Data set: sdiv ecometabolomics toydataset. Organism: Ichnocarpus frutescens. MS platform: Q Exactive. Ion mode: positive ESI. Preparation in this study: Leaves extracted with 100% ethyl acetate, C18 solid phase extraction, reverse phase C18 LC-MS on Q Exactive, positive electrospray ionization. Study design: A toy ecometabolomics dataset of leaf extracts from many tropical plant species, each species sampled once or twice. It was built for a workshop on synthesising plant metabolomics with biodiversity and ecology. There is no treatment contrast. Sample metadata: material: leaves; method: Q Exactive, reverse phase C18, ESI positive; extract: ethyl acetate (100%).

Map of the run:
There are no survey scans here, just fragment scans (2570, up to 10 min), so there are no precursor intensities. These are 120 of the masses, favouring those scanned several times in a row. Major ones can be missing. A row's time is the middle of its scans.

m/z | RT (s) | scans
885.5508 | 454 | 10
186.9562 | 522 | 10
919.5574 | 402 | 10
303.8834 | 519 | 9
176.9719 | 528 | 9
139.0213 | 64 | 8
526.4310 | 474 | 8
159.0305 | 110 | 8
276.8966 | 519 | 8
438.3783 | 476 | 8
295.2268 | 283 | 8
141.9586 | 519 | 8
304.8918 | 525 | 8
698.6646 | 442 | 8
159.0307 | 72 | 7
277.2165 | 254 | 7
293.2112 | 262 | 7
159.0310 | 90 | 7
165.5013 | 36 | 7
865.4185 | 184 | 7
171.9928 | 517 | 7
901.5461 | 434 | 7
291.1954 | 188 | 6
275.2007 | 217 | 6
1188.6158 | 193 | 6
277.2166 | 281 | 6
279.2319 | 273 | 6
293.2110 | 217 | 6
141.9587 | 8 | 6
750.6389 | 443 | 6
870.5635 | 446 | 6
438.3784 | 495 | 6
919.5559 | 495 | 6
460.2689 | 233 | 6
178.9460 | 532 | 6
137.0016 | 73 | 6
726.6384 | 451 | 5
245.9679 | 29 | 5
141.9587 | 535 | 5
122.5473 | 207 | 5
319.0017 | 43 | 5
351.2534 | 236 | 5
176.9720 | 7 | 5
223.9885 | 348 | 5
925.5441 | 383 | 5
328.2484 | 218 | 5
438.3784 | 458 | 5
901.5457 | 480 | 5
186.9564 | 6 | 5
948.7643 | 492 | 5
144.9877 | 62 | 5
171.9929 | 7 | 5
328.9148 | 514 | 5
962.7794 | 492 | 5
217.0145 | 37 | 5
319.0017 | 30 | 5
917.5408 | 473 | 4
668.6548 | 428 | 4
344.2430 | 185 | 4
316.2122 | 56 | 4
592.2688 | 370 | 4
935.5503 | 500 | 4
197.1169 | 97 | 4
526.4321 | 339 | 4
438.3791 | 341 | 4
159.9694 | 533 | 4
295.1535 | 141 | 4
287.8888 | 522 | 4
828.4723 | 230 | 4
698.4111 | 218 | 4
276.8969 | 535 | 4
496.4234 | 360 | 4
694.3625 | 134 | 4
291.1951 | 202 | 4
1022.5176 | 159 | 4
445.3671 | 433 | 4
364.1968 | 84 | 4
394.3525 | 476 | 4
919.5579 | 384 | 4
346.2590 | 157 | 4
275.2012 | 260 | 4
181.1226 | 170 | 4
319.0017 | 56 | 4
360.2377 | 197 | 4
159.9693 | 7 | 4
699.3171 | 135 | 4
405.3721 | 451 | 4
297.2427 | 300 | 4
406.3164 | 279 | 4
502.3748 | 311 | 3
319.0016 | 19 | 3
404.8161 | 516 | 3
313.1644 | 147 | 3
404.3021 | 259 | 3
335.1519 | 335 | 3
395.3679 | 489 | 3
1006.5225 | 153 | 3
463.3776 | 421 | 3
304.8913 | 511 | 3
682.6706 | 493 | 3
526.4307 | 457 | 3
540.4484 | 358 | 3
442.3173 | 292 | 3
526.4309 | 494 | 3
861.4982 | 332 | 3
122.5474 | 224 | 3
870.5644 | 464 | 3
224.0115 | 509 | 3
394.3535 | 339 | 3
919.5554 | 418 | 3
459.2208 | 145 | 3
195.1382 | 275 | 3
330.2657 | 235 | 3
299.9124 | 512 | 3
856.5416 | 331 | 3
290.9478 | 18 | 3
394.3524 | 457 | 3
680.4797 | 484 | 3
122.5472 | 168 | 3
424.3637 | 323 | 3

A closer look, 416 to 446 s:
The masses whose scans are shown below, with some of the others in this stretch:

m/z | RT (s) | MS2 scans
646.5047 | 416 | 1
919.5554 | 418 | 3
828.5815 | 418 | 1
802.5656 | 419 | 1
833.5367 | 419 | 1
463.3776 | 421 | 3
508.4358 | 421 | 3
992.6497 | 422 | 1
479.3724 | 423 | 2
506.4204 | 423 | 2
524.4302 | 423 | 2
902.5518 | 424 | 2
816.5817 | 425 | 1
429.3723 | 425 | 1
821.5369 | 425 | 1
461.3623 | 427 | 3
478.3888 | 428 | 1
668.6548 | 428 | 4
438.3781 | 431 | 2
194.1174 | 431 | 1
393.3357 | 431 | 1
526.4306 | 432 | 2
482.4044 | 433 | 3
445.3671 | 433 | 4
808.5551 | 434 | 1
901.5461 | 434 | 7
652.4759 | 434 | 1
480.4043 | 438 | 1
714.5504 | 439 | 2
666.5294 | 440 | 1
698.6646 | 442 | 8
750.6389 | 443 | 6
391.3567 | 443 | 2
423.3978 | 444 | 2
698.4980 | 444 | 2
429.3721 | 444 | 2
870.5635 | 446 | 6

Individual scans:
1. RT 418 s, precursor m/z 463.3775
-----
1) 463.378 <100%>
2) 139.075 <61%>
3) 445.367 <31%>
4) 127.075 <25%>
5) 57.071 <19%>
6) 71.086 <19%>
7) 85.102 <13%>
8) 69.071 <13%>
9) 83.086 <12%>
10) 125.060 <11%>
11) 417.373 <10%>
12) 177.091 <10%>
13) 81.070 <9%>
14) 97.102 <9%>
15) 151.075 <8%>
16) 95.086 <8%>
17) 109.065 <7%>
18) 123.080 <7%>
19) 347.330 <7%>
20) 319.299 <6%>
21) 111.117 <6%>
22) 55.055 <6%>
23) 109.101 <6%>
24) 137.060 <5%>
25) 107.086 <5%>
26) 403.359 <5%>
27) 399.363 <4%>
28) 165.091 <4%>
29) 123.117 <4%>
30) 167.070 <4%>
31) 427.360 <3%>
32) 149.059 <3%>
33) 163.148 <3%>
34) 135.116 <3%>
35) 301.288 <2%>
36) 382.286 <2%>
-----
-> Composition C29H51O4+; not identified further.
Peaks: 55.055 = C4H7+ | 57.071 = C4H9+ | 69.071 = C5H9+ | 71.086 = C5H11+ | 81.070 = C6H9+ | 83.086 = C6H11+ | 85.102 = C6H13+ | 95.086 = C7H11+ | 97.102 = C7H13+ | 107.086 = C8H11+ | 109.065 = C7H9O+ | 109.101 = C8H13+ | 111.117 = C8H15+ | 123.080 = C8H11O+ | 123.117 = C9H15+ | 125.060 = C7H9O2+ | 127.075 = C7H11O2+ | 135.116 = C10H15+ | 137.060 = C8H9O2+ | 139.075 = C8H11O2+ | 149.059 = C9H9O2+ | 151.075 = C9H11O2+ | 163.148 = C12H19+ | 165.091 = C10H13O2+ | 167.070 = C9H11O3+ | 177.091 = C11H13O2+ | 319.299 = C22H39O+ | 347.330 = C24H43O+ | 399.363 = C28H47O+ loss of CH2O2 + H2O | 403.359 = C27H47O2+ loss of C2H4O2 | 417.373 = C28H49O2+ loss of CH2O2 | 427.360 = C29H47O2+ loss of 2 H2O | 445.367 = C29H49O3+ loss of H2O | 463.378 = precursor

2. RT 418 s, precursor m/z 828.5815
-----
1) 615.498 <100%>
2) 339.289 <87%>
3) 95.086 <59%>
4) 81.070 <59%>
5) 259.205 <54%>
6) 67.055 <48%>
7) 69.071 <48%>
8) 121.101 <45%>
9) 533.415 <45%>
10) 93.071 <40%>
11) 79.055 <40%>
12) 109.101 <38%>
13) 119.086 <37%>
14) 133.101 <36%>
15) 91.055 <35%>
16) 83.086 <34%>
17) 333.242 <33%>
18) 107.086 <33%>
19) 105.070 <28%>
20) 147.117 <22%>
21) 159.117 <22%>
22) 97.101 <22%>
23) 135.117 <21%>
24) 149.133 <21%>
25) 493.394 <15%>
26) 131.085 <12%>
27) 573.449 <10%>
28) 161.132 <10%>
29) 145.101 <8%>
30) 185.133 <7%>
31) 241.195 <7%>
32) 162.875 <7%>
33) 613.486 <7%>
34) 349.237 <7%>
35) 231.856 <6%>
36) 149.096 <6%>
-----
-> By mass alone: 159.117 C12H15+, 149.133 C11H17+, 135.117 C10H15+, 133.101 C10H13+, 131.085 C10H11+, 121.101 C9H13+, 119.086 C9H11+, 109.101 C8H13+, 107.086 C8H11+, 105.070 C8H9+, 97.101 C7H13+, 95.086 C7H11+, 93.071 C7H9+, 91.055 C7H7+, 83.086 C6H11+, 81.070 C6H9+, 79.055 C6H7+, 69.071 C5H9+, 67.055 C5H7+. Often a marker: 91.055 (benzyl or tropylium); isomers are possible.

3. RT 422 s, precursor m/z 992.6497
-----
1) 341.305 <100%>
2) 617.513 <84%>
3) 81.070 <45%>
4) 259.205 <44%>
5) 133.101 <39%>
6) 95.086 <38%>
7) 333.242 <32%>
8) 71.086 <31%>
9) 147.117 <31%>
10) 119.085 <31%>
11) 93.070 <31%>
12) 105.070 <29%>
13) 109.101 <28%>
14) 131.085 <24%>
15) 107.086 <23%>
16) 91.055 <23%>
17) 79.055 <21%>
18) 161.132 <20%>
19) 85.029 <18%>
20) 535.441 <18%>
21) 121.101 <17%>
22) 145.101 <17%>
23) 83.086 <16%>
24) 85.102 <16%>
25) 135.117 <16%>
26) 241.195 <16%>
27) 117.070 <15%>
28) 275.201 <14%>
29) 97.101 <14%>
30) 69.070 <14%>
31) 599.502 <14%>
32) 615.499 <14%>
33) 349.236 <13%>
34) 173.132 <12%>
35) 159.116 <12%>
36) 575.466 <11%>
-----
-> By mass alone: 147.117 C11H15+, 135.117 C10H15+, 133.101 C10H13+, 131.085 C10H11+, 121.101 C9H13+, 119.085 C9H11+, 117.070 C9H9+, 109.101 C8H13+, 107.086 C8H11+, 105.070 C8H9+, 97.101 C7H13+, 95.086 C7H11+, 93.070 C7H9+, 91.055 C7H7+, 85.102 C6H13+, 85.029 C4H5O2+, 83.086 C6H11+, 81.070 C6H9+, 79.055 C6H7+, 71.086 C5H11+, 69.070 C5H9+. Often a marker: 91.055 (benzyl or tropylium); isomers are possible.

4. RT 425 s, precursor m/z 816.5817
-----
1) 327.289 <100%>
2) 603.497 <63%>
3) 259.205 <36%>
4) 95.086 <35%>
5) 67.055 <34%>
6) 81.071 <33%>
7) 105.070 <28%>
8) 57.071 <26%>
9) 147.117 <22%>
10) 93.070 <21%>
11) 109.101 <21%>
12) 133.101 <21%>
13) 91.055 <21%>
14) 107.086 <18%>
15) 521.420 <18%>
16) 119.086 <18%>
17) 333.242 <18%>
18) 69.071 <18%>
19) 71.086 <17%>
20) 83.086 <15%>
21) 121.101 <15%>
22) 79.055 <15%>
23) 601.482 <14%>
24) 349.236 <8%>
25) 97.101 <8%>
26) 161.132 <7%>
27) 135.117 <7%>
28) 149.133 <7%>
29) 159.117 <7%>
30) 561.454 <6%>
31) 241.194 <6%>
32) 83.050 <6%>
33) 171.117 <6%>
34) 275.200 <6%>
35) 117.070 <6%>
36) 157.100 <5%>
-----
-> By mass alone: 171.117 C13H15+, 159.117 C12H15+, 149.133 C11H17+, 147.117 C11H15+, 135.117 C10H15+, 121.101 C9H13+, 119.086 C9H11+, 117.070 C9H9+, 109.101 C8H13+, 107.086 C8H11+, 105.070 C8H9+, 97.101 C7H13+, 95.086 C7H11+, 93.070 C7H9+, 91.055 C7H7+, 83.086 C6H11+, 81.071 C6H9+, 79.055 C6H7+, 71.086 C5H11+, 69.071 C5H9+, 67.055 C5H7+, 57.071 C4H9+. Often a marker: 91.055 (benzyl or tropylium); isomers are possible.

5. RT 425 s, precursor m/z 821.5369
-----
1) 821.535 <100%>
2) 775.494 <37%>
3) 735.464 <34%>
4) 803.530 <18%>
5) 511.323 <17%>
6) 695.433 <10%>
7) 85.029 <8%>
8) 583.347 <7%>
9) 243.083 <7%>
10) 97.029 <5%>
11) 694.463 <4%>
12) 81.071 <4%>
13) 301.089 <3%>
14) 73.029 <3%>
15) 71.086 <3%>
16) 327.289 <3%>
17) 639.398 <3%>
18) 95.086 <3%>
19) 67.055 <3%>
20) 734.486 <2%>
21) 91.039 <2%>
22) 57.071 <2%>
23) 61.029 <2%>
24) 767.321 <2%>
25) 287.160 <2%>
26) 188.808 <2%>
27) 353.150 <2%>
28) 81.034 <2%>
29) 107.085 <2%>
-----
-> Precursor loses H2O to 803.530, C2H6O to 775.494. By mass alone: 95.086 C7H11+, 91.039 C3H7O3+, 85.029 C4H5O2+, 81.071 C6H9+, 73.029 C3H5O2+, 71.086 C5H11+, 67.055 C5H7+, 61.029 C2H5O2+, 57.071 C4H9+.

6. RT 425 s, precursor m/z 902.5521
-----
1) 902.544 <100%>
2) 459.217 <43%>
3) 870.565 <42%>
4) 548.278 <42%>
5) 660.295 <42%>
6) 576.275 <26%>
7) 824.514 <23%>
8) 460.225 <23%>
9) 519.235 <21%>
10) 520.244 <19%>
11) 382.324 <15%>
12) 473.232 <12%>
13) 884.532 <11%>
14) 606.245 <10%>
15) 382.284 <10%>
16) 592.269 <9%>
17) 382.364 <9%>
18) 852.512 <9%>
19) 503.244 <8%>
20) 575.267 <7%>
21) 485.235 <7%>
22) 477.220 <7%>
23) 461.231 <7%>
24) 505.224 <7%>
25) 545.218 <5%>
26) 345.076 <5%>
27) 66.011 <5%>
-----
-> Ion C55H73N4O7+, likely [M+H]+ of C55H72N4O7; structure open. The selected precursor is its M+1 isotope peak.

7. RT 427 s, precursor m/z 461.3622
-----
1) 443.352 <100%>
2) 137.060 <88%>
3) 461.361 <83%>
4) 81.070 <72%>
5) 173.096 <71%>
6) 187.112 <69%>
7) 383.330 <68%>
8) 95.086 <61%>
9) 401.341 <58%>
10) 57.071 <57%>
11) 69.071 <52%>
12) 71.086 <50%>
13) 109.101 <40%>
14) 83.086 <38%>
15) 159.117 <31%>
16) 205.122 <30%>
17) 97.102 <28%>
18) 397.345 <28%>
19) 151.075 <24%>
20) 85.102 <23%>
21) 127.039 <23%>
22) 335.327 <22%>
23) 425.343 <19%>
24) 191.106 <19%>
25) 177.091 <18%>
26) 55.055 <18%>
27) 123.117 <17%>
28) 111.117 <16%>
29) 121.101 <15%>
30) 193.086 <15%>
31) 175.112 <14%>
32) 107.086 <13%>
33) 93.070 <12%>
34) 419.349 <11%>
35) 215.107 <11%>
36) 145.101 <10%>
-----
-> Composition C29H49O4+; not identified further.
Peaks: 55.055 = C4H7+ | 57.071 = C4H9+ | 69.071 = C5H9+ | 71.086 = C5H11+ | 81.070 = C6H9+ | 83.086 = C6H11+ | 85.102 = C6H13+ | 93.070 = C7H9+ | 95.086 = C7H11+ | 97.102 = C7H13+ | 107.086 = C8H11+ | 109.101 = C8H13+ | 111.117 = C8H15+ | 121.101 = C9H13+ | 123.117 = C9H15+ | 127.039 = C6H7O3+ | 137.060 = C8H9O2+ | 145.101 = C11H13+ | 151.075 = C9H11O2+ | 159.117 = C12H15+ | 173.096 = C12H13O+ | 175.112 = C12H15O+ | 177.091 = C11H13O2+ | 187.112 = C13H15O+ | 191.106 = C12H15O2+ | 193.086 = C11H13O3+ | 205.122 = C13H17O2+ | 215.107 = C14H15O2+ | 383.330 = C27H43O+ loss of C2H6O3 | 397.345 = C28H45O+ loss of CH2O2 + H2O | 401.341 = C27H45O2+ loss of C2H4O2 | 425.343 = C29H45O2+ loss of 2 H2O | 443.352 = C29H47O3+ loss of H2O | 461.361 = precursor

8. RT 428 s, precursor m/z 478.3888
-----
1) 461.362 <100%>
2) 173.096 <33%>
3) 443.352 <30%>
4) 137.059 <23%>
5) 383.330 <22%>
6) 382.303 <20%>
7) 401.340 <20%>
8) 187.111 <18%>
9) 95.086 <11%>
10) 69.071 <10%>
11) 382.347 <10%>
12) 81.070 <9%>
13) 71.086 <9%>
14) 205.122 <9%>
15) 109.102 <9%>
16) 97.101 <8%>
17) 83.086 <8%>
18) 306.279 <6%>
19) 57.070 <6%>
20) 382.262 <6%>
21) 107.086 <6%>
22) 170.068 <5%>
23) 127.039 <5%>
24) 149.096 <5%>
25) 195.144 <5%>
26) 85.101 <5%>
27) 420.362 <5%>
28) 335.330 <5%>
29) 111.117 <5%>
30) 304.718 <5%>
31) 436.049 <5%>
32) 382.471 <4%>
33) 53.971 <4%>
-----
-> Composition C29H52NO4+; not identified further.
Peaks: 57.070 = C4H9+ | 69.071 = C5H9+ | 71.086 = C5H11+ | 81.070 = C6H9+ | 83.086 = C6H11+ | 85.101 = C6H13+ | 95.086 = C7H11+ | 97.101 = C7H13+ | 107.086 = C8H11+ | 109.102 = C8H13+ | 111.117 = C8H15+ | 127.039 = C6H7O3+ | 137.059 = C8H9O2+ | 149.096 = C10H13O+ | 173.096 = C12H13O+ | 187.111 = C13H15O+ | 205.122 = C13H17O2+ | 306.279 = C20H36NO+ | 335.330 = C23H43O+ | 382.347 = C27H44N+ | 383.330 = C27H43O+ | 401.340 = C27H45O2+ loss of C2H7NO2 | 443.352 = C29H47O3+ loss of H2O + NH3 | 461.362 = C29H49O4+ loss of NH3

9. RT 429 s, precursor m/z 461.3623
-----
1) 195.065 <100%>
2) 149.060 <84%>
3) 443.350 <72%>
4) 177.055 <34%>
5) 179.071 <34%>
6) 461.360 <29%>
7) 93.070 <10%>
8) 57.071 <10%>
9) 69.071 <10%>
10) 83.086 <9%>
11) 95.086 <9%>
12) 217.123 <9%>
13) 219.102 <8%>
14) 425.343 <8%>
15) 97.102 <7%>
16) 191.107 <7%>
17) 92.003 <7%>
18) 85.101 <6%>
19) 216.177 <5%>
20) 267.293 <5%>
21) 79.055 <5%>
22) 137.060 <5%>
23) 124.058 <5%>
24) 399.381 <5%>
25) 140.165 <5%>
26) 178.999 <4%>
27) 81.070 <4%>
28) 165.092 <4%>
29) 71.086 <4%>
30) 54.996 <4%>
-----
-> Best ion formula, uncertain: C29H49O4+. Likely class: Prenol lipids.
Peaks: 57.071 = C4H9+ | 69.071 = C5H9+ | 71.086 = C5H11+ | 79.055 = C6H7+ | 81.070 = C6H9+ | 83.086 = C6H11+ | 85.101 = C6H13+ | 93.070 = C7H9+ | 95.086 = C7H11+ | 97.102 = C7H13+ | 137.060 = C8H9O2+ | 149.060 = C9H9O2+ | 165.092 = C10H13O2+ | 177.055 = C10H9O3+ | 179.071 = C10H11O3+ | 191.107 = C12H15O2+ | 195.065 = C10H11O4+ | 217.123 = C14H17O2+ | 219.102 = C13H15O3+ | 425.343 = C29H45O2+ loss of 2 H2O | 443.350 = C29H47O3+ loss of H2O | 461.360 = precursor

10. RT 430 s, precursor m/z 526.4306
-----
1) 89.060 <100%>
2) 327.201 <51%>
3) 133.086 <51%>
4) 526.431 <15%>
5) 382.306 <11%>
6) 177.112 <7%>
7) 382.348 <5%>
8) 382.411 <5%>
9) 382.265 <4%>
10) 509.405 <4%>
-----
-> Ion C27H60NO8+, likely [M+NH4]+ of C27H56O8; structure open. Likely class: Organooxygen compounds.
Peaks: 327.201 = C14H31O8+ | 526.431 = precursor
Ranked candidates for C27H56O8 [M+NH4]+: CCCCCCCCCCCCCOCCOCCOCCOCCOCCOCCOCCO 0.19 | CCCCCCCCCCCC(C)OCCOCCOCCOCCOCCOCCOCCO (in silico) 0.10 | not listed 0.71

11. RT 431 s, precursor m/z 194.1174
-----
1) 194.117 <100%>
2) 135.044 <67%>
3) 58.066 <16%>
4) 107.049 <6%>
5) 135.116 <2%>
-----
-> Ion C11H16NO2+, likely [M]+ of C11H16NO2; structure open.
Peaks: 58.066 = C3H8N+ | 107.049 = C7H7O+ loss of C4H9NO | 135.044 = C8H7O2+ loss of C3H9N | 194.117 = precursor
Ranked candidates for C11H16NO2 [M]+: (4-carboxyphenyl)methyl-trimethylazanium, C[N+](C)(C)Cc1ccc(C(=O)O)cc1 0.57 | (3-carboxyphenyl)methyl-trimethylazanium, C[N+](C)(C)Cc1cccc(C(=O)O)c1 0.06 | not listed 0.37

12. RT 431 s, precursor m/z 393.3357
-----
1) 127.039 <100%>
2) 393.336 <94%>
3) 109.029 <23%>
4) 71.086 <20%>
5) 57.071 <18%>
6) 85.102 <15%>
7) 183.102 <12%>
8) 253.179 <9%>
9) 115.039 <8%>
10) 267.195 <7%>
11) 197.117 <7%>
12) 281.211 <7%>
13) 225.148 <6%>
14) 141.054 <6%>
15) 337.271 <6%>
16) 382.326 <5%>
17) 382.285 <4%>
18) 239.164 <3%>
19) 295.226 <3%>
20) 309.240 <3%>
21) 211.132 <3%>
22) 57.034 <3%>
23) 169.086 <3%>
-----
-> Composition C25H45O3+; not identified further.
Peaks: 57.071 = C4H9+ | 71.086 = C5H11+ | 85.102 = C6H13+ | 109.029 = C6H5O2+ | 115.039 = C5H7O3+ | 127.039 = C6H7O3+ | 141.054 = C7H9O3+ | 183.102 = C10H15O3+ | 197.117 = C11H17O3+ | 225.148 = C13H21O3+ | 253.179 = C15H25O3+ | 267.195 = C16H27O3+ | 281.211 = C17H29O3+ | 393.336 = precursor

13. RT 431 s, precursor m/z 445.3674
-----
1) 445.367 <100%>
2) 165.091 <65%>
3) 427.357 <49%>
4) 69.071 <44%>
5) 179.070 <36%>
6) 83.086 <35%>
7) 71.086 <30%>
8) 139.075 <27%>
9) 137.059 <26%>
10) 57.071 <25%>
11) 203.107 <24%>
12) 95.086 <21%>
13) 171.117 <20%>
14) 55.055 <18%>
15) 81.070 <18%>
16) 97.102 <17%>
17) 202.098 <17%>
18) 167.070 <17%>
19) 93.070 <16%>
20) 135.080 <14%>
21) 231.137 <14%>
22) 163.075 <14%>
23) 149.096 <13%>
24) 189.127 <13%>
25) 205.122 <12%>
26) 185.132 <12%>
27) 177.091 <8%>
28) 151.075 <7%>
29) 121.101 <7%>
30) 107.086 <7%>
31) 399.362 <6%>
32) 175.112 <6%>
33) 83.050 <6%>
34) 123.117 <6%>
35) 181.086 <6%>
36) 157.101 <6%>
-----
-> Composition C29H49O3+; not identified further. Likely class: Prenol lipids.
Peaks: 55.055 = C4H7+ | 57.071 = C4H9+ | 69.071 = C5H9+ | 71.086 = C5H11+ | 81.070 = C6H9+ | 83.050 = C5H7O+ | 83.086 = C6H11+ | 93.070 = C7H9+ | 95.086 = C7H11+ | 97.102 = C7H13+ | 107.086 = C8H11+ | 121.101 = C9H13+ | 123.117 = C9H15+ | 135.080 = C9H11O+ | 137.059 = C8H9O2+ | 139.075 = C8H11O2+ | 149.096 = C10H13O+ | 151.075 = C9H11O2+ | 157.101 = C12H13+ | 163.075 = C10H11O2+ | 165.091 = C10H13O2+ | 167.070 = C9H11O3+ | 171.117 = C13H15+ | 175.112 = C12H15O+ | 177.091 = C11H13O2+ | 179.070 = C10H11O3+ | 181.086 = C10H13O3+ | 185.132 = C14H17+ | 189.127 = C13H17O+ | 202.098 = C13H14O2+• | 203.107 = C13H15O2+ | 205.122 = C13H17O2+ | 231.137 = C15H19O2+ | 399.362 = C28H47O+ loss of CH2O2 | 427.357 = C29H47O2+ loss of H2O | 445.367 = precursor

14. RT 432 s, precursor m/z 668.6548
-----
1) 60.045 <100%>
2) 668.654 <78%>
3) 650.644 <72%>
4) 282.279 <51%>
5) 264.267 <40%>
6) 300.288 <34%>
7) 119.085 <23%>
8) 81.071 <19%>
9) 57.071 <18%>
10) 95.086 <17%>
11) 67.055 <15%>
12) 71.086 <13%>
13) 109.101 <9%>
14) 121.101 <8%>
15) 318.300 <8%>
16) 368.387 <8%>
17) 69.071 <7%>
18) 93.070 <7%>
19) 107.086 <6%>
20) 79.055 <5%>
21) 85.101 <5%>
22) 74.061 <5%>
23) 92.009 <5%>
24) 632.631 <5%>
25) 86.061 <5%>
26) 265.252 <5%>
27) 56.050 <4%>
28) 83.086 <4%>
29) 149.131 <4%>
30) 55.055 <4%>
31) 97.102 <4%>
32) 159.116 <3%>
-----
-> Probably Cer 42:0;O3, C42H85NO4, as [M+H]+.
Peaks: 56.050 = C3H6N+ | 57.071 = C4H9+ | 60.045 = C2H6NO+ | 67.055 = C5H7+ | 69.071 = C5H9+ | 71.086 = C5H11+ | 74.061 = C3H8NO+ | 79.055 = C6H7+ | 81.071 = C6H9+ | 85.101 = C6H13+ | 86.061 = C4H8NO+ | 93.070 = C7H9+ | 95.086 = C7H11+ | 107.086 = C8H11+ | 109.101 = C8H13+ | 119.085 = C9H11+ | 121.101 = C9H13+ | 265.252 = C18H33O+ | 282.279 = C18H36NO+ | 318.300 = C18H40NO3+ | 368.387 = C24H50NO+ | 632.631 = C42H82NO2+ loss of 2 H2O | 650.644 = C42H84NO3+ loss of H2O | 668.654 = precursor

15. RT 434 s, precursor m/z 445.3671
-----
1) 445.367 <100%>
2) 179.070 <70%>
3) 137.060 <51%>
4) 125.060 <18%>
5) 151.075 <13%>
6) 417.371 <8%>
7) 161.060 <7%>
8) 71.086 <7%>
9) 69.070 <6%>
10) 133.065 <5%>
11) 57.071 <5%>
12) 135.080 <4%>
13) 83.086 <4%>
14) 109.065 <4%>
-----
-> Level 3: related to the [M+H]+ ion of alpha-TOCHOPHERYL ACETATE, CC(=O)Oc1c(C)c(C)c2c(c1C)CCC(C)(CCCC(C)CCCC(C)CCCC(C)C)O2, with -C2H4 (-28.0313 Da). (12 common, 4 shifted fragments) Likely C29H48O3, observed as [M+H]+. The scaffold is a hypothesis.
Peaks: 57.071 = C4H9+ | 69.070 = C5H9+ | 71.086 = C5H11+ | 83.086 = C6H11+ | 109.065 = C7H9O+ | 125.060 = C7H9O2+ | 133.065 = C9H9O+ | 135.080 = C9H11O+ | 137.060 = C8H9O2+ | 151.075 = C9H11O2+ | 179.070 = C10H11O3+ | 445.367 = precursor

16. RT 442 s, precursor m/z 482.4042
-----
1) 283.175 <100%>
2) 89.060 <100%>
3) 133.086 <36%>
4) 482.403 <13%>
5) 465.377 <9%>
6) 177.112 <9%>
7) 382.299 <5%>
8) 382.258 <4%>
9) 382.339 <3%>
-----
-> Ion C25H56NO7+, likely [M+NH4]+ of C25H52O7; structure open. Likely class: Organooxygen compounds.
Peaks: 283.175 = C12H27O7+ | 465.377 = C25H53O7+ loss of NH3 | 482.403 = precursor
Ranked candidates for C25H52O7 [M+NH4]+: CCCCCCCCCCCCCOCCOCCOCCOCCOCCOCCO 0.28 | CCCCCCCCCCCC(C)OCCOCCOCCOCCOCCOCCO (in silico) 0.06 | not listed 0.66

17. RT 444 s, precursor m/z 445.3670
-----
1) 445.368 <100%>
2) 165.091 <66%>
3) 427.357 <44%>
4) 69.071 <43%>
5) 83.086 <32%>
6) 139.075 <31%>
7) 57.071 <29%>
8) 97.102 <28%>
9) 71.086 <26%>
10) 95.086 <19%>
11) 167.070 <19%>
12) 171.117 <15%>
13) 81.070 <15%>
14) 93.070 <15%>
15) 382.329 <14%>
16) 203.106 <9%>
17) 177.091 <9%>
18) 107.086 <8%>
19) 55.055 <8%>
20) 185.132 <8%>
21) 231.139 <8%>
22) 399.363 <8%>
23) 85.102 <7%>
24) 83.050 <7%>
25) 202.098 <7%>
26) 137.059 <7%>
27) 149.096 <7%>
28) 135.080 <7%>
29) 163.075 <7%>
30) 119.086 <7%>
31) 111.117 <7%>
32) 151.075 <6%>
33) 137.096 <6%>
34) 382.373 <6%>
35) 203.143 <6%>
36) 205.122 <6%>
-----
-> Composition C29H49O3+; not identified further.
Peaks: 55.055 = C4H7+ | 57.071 = C4H9+ | 69.071 = C5H9+ | 71.086 = C5H11+ | 81.070 = C6H9+ | 83.050 = C5H7O+ | 83.086 = C6H11+ | 85.102 = C6H13+ | 93.070 = C7H9+ | 95.086 = C7H11+ | 97.102 = C7H13+ | 107.086 = C8H11+ | 111.117 = C8H15+ | 119.086 = C9H11+ | 135.080 = C9H11O+ | 137.059 = C8H9O2+ | 137.096 = C9H13O+ | 139.075 = C8H11O2+ | 149.096 = C10H13O+ | 151.075 = C9H11O2+ | 163.075 = C10H11O2+ | 165.091 = C10H13O2+ | 167.070 = C9H11O3+ | 171.117 = C13H15+ | 177.091 = C11H13O2+ | 185.132 = C14H17+ | 202.098 = C13H14O2+• | 203.106 = C13H15O2+ | 203.143 = C14H19O+ | 205.122 = C13H17O2+ | 231.139 = C15H19O2+ | 399.363 = C28H47O+ loss of CH2O2 | 427.357 = C29H47O2+ loss of H2O | 445.368 = precursor

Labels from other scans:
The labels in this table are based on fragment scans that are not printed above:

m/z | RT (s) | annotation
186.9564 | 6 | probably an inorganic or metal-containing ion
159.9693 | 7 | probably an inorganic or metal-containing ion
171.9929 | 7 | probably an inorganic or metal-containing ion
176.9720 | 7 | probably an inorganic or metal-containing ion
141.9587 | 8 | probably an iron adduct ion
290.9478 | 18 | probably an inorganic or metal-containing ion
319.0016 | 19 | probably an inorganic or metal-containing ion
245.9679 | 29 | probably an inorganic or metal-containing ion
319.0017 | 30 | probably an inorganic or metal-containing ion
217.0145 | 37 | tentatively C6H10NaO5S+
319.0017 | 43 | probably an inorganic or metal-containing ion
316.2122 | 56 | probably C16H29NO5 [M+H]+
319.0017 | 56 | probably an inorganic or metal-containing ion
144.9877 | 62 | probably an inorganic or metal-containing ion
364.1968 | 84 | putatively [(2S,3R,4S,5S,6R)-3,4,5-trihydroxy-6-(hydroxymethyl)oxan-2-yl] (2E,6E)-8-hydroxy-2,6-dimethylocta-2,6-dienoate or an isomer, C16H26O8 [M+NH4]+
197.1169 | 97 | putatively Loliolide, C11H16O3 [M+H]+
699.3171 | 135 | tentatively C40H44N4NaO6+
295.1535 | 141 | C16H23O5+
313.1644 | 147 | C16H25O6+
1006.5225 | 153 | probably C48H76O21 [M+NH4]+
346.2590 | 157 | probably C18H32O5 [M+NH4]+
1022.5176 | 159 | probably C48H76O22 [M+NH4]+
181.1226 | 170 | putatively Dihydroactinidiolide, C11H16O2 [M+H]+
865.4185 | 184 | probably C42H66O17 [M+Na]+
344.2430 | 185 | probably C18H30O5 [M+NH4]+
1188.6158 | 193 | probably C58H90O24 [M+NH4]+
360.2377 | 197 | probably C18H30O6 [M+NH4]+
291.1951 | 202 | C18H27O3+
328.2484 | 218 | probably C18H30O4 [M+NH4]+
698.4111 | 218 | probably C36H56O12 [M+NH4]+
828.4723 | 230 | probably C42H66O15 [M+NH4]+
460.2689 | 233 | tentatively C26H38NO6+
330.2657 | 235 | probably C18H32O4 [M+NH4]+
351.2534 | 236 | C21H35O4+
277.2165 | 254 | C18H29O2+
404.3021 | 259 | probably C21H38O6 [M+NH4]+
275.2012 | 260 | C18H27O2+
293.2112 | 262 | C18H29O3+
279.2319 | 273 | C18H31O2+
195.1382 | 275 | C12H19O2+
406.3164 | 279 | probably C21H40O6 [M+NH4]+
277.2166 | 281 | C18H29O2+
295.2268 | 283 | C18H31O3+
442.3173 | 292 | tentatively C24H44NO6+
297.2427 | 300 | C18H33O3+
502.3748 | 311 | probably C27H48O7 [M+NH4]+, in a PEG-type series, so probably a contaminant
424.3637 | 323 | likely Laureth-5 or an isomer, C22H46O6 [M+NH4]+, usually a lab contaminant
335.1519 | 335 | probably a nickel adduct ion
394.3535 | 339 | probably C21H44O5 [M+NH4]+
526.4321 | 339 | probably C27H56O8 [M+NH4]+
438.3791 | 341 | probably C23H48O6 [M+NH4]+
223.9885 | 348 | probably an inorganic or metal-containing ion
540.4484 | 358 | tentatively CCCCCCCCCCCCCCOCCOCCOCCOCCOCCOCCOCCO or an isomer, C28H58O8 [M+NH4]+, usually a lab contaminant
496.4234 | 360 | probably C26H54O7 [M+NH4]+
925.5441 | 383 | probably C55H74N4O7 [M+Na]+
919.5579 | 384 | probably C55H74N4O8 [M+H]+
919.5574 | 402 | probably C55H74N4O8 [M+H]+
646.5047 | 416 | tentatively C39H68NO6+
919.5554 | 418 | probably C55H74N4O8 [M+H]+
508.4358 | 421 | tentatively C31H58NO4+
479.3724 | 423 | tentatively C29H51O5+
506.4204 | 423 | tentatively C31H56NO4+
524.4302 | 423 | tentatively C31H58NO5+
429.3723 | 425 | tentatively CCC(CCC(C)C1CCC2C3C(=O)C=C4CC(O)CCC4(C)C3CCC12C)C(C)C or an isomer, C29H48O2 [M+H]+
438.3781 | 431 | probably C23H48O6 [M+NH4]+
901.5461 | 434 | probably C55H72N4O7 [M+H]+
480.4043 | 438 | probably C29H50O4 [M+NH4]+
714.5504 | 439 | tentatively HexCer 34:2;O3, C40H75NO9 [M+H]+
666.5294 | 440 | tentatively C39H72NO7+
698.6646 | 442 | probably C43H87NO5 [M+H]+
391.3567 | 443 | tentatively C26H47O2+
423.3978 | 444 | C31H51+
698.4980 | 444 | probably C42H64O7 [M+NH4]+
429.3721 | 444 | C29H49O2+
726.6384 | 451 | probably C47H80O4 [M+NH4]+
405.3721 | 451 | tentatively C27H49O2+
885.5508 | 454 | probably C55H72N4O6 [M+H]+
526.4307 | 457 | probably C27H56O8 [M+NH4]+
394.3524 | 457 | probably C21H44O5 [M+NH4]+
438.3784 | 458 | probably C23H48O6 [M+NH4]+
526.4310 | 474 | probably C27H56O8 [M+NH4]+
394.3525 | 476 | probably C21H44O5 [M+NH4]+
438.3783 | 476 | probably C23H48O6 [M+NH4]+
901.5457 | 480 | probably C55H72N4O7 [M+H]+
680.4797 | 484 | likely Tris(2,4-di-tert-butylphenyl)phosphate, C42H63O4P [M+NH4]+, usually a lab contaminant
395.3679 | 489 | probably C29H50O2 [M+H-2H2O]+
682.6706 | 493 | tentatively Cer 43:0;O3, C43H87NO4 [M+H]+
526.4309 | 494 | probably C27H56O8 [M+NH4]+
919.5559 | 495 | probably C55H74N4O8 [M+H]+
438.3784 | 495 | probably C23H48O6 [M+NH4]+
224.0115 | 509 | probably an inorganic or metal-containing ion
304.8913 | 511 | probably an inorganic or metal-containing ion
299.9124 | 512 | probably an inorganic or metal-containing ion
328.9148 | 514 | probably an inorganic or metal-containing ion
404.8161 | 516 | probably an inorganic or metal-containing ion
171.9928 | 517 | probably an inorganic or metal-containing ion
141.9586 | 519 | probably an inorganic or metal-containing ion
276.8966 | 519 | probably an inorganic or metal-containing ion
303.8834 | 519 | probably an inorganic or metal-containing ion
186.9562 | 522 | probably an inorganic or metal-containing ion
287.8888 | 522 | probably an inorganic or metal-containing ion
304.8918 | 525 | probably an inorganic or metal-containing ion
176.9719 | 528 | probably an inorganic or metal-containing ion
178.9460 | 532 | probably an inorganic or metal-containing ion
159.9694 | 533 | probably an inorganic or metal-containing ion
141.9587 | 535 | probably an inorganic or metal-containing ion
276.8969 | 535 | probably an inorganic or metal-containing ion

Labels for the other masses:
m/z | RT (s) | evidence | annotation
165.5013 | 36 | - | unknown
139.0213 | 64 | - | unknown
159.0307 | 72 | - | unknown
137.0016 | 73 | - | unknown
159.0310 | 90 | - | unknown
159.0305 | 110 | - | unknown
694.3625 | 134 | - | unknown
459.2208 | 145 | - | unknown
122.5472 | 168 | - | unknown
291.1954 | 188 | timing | probably [M+H-2H2O]+ of the molecule that gives 344.2430 (C18H30O5)
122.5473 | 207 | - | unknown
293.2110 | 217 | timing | probably [M+H-H2O]+ of the molecule that gives 328.2484 (C18H30O4)
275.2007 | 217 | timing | probably [M+H-2H2O]+ of the molecule that gives 328.2484 (C18H30O4)
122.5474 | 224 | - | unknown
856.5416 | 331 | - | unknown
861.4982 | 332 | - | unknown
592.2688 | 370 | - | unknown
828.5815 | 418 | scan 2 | unknown
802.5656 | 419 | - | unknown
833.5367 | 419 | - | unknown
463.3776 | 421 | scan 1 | C29H51O4+
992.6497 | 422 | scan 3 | unknown
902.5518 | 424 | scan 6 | perhaps an isotope peak of C55H73N4O7+
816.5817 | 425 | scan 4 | unknown
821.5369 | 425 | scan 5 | unknown
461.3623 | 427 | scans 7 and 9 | C29H49O4+
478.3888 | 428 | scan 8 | C29H52NO4+
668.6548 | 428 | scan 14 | likely Cer 42:0;O3, C42H85NO4 [M+H]+
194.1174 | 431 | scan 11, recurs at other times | probably C11H16NO2 [M]+ (perhaps background, or a peak's tail)
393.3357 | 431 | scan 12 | C25H45O3+
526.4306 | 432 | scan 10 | probably C27H56O8 [M+NH4]+
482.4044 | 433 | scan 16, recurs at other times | probably C25H52O7 [M+NH4]+ (perhaps background, or a peak's tail)
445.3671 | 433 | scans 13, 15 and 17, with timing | probably [M+H-H2O]+ of the molecule that gives 480.4043 (C29H50O4)
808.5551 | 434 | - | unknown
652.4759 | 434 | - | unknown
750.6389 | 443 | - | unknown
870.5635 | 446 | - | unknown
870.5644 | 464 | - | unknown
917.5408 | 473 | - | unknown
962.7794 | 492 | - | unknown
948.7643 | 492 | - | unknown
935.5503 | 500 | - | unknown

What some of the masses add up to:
- At 185 s, 2 masses probably come from one molecule, C18H30O5: 344.2430 [M+NH4]+ and 291.1954 [M+H-2H2O]+.
- At 218 s, 3 masses probably come from one molecule, C18H30O4: 328.2484 [M+NH4]+, 293.2110 [M+H-H2O]+ and 275.2007 [M+H-2H2O]+.
- At 438 s, 2 masses probably come from one molecule, C29H50O4: 480.4043 [M+NH4]+ and 445.3671 [M+H-H2O]+.